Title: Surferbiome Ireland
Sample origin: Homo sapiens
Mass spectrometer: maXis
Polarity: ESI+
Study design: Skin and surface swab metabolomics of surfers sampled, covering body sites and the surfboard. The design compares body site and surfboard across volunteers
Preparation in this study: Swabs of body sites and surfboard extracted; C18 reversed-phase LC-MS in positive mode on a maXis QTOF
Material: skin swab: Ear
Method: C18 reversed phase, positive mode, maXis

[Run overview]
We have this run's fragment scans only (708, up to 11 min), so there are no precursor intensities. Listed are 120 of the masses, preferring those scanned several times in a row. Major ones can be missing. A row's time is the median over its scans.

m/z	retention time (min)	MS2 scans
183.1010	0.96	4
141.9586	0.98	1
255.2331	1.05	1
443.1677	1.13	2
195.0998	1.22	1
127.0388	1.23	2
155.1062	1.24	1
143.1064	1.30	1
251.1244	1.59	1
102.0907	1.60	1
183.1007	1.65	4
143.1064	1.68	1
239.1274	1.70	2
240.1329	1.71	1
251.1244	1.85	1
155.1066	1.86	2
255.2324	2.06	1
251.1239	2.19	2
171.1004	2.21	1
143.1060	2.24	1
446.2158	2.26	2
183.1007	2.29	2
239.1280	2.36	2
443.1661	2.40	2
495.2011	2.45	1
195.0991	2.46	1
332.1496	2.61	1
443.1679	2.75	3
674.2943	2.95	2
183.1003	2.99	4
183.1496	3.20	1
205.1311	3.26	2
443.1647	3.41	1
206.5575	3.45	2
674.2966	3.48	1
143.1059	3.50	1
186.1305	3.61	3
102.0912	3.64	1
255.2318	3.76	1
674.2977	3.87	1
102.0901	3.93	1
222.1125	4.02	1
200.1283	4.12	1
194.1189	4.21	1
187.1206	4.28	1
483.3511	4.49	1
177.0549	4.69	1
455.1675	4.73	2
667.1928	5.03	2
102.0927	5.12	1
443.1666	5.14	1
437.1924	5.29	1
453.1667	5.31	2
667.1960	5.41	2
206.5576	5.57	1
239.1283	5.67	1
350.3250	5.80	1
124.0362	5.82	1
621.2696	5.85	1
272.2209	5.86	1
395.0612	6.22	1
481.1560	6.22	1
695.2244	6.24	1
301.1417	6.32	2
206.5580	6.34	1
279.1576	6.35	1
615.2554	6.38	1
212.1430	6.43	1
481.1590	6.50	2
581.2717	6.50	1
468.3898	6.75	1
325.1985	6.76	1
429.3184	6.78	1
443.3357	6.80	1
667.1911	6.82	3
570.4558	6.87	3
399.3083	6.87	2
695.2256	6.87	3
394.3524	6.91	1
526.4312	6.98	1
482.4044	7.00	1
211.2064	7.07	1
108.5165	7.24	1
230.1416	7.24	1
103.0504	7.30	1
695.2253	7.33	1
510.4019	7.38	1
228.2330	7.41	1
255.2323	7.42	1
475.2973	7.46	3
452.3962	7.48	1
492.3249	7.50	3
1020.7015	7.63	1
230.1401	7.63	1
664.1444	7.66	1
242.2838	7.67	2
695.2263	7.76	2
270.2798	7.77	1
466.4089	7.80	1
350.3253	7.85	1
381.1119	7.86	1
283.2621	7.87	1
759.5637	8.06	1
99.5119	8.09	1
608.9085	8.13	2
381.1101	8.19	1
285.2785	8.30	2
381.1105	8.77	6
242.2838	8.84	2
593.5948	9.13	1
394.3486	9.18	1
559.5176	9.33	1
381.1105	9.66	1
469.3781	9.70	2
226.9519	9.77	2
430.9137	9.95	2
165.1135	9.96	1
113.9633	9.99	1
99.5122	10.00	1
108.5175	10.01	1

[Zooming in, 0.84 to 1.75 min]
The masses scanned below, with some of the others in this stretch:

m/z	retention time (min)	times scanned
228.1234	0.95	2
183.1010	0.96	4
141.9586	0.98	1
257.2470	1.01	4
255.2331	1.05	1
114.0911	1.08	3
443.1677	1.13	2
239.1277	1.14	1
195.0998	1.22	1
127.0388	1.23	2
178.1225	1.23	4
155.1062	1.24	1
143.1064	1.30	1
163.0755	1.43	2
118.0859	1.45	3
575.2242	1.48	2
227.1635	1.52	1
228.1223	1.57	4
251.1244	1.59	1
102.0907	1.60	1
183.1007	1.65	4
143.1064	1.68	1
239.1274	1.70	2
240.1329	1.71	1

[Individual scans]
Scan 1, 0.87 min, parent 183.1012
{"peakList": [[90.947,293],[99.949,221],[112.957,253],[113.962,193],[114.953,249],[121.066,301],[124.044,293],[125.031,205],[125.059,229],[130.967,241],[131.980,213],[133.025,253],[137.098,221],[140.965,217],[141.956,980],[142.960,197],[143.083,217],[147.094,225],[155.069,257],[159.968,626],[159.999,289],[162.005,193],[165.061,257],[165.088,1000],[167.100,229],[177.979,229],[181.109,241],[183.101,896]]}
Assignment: Ion formula probably C10H15O3+. Much of the strong signal is not assigned to this ion.

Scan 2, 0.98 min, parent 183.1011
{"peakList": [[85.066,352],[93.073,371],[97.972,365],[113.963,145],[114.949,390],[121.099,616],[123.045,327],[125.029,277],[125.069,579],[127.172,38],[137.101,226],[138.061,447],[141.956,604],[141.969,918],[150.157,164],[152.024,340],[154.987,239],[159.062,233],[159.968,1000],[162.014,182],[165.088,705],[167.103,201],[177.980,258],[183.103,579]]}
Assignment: Ion formula probably C10H15O3+. A better scan would help confirm this. Much of the strong signal is not assigned to this ion.

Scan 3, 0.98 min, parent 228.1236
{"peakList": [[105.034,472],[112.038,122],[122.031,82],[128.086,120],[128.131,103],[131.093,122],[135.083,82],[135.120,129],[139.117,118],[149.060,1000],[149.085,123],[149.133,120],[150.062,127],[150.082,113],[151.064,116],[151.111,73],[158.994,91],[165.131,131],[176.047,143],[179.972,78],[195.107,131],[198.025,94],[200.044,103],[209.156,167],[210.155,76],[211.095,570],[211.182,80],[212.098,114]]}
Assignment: Ion formula probably C11H18NO4+.

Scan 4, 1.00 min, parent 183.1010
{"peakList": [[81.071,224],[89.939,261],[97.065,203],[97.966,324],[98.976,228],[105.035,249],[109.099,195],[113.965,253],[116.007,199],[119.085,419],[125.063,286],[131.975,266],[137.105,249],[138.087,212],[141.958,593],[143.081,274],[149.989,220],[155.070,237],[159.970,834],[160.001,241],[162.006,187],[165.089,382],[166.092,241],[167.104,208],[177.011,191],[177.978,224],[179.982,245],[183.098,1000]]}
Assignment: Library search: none. No formula scored well. Precursor loses H2O to 165.089, C2H4 to 155.070, CH2O2 + H2O to 119.085. Small ions: 143.081 C6H11N2O2+, 119.085 C9H11+, 97.065 C6H9O+.

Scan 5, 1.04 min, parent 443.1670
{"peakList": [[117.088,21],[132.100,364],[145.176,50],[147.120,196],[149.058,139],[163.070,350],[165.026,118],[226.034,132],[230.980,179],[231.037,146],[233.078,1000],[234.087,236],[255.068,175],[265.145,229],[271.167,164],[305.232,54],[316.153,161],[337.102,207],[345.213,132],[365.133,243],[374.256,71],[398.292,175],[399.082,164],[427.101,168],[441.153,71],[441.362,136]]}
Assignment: Ion formula probably C22H28NaO8+. A better scan would help confirm this.

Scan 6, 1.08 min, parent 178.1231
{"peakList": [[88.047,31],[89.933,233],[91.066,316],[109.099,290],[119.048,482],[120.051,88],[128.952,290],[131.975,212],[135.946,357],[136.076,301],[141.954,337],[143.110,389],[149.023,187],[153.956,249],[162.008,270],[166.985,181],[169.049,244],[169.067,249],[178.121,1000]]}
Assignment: Likely formula C11H15NO ([M+H]+, ion C11H16NO+). Much of the strong signal is not assigned to this ion.

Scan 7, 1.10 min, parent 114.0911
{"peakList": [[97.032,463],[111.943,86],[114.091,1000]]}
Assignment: Composition C6H12NO+; not identified further. A better scan would help confirm this.

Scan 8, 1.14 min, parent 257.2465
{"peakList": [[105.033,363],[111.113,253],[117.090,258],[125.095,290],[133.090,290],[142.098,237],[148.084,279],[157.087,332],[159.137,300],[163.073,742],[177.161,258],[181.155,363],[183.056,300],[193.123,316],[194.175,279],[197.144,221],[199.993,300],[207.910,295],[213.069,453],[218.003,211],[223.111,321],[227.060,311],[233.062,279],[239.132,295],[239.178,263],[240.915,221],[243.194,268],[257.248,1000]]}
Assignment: Ion formula probably C16H33O2+. A better scan would help confirm this. Much of the strong signal is not assigned to this ion.

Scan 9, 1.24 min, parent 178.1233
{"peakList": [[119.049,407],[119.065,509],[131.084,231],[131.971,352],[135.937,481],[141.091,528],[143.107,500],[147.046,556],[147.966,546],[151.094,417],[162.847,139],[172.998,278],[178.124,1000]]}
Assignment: Ion formula probably C11H16NO+. A better scan would help confirm this. Much of the strong signal is not assigned to this ion.

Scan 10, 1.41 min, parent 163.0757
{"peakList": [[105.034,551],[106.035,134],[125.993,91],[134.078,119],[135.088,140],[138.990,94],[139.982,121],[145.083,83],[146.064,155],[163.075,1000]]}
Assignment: Likely formula C10H10O2 ([M+H]+, ion C10H11O2+).

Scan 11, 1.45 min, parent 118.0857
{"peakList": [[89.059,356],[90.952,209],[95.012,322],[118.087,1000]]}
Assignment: Composition C5H12NO2+; not identified further. A better scan would help confirm this.

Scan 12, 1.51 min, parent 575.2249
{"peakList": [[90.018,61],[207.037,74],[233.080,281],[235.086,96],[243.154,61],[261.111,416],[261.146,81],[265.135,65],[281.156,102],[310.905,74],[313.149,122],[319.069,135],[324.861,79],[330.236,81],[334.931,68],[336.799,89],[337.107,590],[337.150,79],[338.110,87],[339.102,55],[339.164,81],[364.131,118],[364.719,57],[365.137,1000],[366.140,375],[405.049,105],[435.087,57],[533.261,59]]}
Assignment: Likely formula C31H36O9 ([M+Na]+, ion C31H36NaO9+). A better scan would help confirm this. Estimated probability 0.74.
Peaks:
261.146 C14H22NaO3+
313.149 C12H25O9+
337.107 C20H17O5+
337.150 C14H25O9+
339.164 C14H27O9+
364.131 C22H20O5+•

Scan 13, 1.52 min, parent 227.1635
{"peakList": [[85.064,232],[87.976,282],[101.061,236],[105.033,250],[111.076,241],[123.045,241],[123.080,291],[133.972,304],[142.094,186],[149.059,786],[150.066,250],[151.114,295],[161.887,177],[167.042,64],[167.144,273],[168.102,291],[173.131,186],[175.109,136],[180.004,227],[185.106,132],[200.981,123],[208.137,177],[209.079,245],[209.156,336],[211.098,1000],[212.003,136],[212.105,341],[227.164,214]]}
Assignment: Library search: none. No formula scored well. Precursor loses 3 H2O to 173.131.

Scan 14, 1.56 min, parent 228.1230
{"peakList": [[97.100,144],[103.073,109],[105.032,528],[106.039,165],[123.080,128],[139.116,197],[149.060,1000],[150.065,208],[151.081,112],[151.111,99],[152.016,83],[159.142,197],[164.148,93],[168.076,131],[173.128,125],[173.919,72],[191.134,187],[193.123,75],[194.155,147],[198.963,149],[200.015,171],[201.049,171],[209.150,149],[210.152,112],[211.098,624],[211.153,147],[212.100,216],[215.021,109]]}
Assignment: Composition C11H18NO4+; not identified further. Much of the strong signal is not assigned to this ion.

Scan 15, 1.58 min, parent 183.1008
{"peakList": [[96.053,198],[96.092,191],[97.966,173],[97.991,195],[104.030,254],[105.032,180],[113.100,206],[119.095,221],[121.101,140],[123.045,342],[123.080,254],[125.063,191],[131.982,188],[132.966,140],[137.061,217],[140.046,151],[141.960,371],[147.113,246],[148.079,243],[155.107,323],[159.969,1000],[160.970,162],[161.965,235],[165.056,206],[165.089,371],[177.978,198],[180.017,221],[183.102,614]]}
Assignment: Ion formula probably C10H15O3+. A better scan would help confirm this. Much of the strong signal is not assigned to this ion.

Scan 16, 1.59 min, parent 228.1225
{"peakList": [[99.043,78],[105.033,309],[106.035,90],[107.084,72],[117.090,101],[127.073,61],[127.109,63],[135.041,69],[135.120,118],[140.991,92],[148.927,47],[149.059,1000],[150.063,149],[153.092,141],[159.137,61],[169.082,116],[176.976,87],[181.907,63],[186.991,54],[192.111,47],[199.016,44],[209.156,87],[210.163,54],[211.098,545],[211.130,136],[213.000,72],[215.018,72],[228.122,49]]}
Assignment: Tentatively 2-(2-Hydroxyethoxy)ethyl benzoate, O=C(OCCOCCO)c1ccccc1 (C11H14O4, [M+NH4]+). A better scan would help confirm this. Estimated probability 0.57.
Candidates for C11H14O4 [M+NH4]+, with the chance of each:
2-(2-Hydroxyethoxy)ethyl benzoate, O=C(OCCOCCO)c1ccccc1: 57%
none of these: 43%
Peaks:
99.043 C5H7O2+
105.033 C7H5O+
117.090 C6H13O2+
149.059 C9H9O2+
153.092 C9H13O2+
211.098 C11H15O4+
228.122 C11H18NO4+ precursor

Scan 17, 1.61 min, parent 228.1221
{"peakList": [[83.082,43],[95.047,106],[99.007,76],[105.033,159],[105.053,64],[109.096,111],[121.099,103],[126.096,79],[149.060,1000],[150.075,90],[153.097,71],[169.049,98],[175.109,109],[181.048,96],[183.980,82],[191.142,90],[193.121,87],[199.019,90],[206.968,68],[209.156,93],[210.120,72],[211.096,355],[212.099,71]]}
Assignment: Tentatively 2-(2-Hydroxyethoxy)ethyl benzoate, O=C(OCCOCCO)c1ccccc1 (C11H14O4, [M+NH4]+). Estimated probability 0.62. Class: Benzene and substituted derivatives. A better scan would help confirm this.
Candidates for C11H14O4 [M+NH4]+, with the chance of each:
2-(2-Hydroxyethoxy)ethyl benzoate, O=C(OCCOCCO)c1ccccc1: 62%
none of these: 38%
Peaks:
99.007 C4H3O3+
105.033 C7H5O+
149.060 C9H9O2+
169.049 C8H9O4+
211.096 C11H15O4+

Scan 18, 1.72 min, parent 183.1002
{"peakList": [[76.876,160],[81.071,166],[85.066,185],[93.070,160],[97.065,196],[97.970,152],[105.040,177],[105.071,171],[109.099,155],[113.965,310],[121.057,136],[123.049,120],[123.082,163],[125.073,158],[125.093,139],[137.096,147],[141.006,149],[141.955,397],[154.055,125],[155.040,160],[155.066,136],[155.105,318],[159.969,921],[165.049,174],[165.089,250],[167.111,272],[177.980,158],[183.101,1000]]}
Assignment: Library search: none. No formula scored well. Precursor loses H2O to 165.089, CO to 155.105, C2H2O3 to 109.099. Small ions: 93.070 C7H9+, 85.066 C5H9O+.

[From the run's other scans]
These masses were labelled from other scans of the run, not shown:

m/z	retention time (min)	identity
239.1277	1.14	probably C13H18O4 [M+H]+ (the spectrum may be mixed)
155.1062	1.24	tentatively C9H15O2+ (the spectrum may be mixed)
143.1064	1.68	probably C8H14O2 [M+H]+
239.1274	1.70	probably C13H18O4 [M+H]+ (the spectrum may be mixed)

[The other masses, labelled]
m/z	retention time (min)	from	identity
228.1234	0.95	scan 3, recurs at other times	tentatively C11H18NO4+ (perhaps background, or a peak's tail)
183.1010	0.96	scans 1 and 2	tentatively C10H15O3+ (the spectrum may be mixed)
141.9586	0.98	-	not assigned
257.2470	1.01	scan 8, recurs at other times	tentatively C16H33O2+ (the spectrum may be mixed) (perhaps background, or a peak's tail)
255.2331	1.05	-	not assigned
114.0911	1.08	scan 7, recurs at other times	probably C6H12NO+ (perhaps background, or a peak's tail)
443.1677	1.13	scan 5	tentatively C22H28NaO8+
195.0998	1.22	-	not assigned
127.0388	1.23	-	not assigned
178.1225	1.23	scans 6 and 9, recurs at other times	probably C11H15NO [M+H]+ (the spectrum may be mixed) (perhaps background, or a peak's tail)
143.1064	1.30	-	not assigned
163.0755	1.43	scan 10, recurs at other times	probably C10H10O2 [M+H]+ (perhaps background, or a peak's tail)
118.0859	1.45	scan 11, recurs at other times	probably C5H12NO2+ (perhaps background, or a peak's tail)
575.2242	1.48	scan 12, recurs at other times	probably C31H36O9 [M+Na]+ (perhaps background, or a peak's tail)
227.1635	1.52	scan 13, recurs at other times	not assigned (perhaps background, or a peak's tail)
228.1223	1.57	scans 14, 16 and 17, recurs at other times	tentatively 2-(2-Hydroxyethoxy)ethyl benzoate, C11H14O4 [M+NH4]+, usually a lab contaminant (perhaps background, or a peak's tail)
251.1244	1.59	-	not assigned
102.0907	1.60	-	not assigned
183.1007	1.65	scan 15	tentatively C10H15O3+ (the spectrum may be mixed)
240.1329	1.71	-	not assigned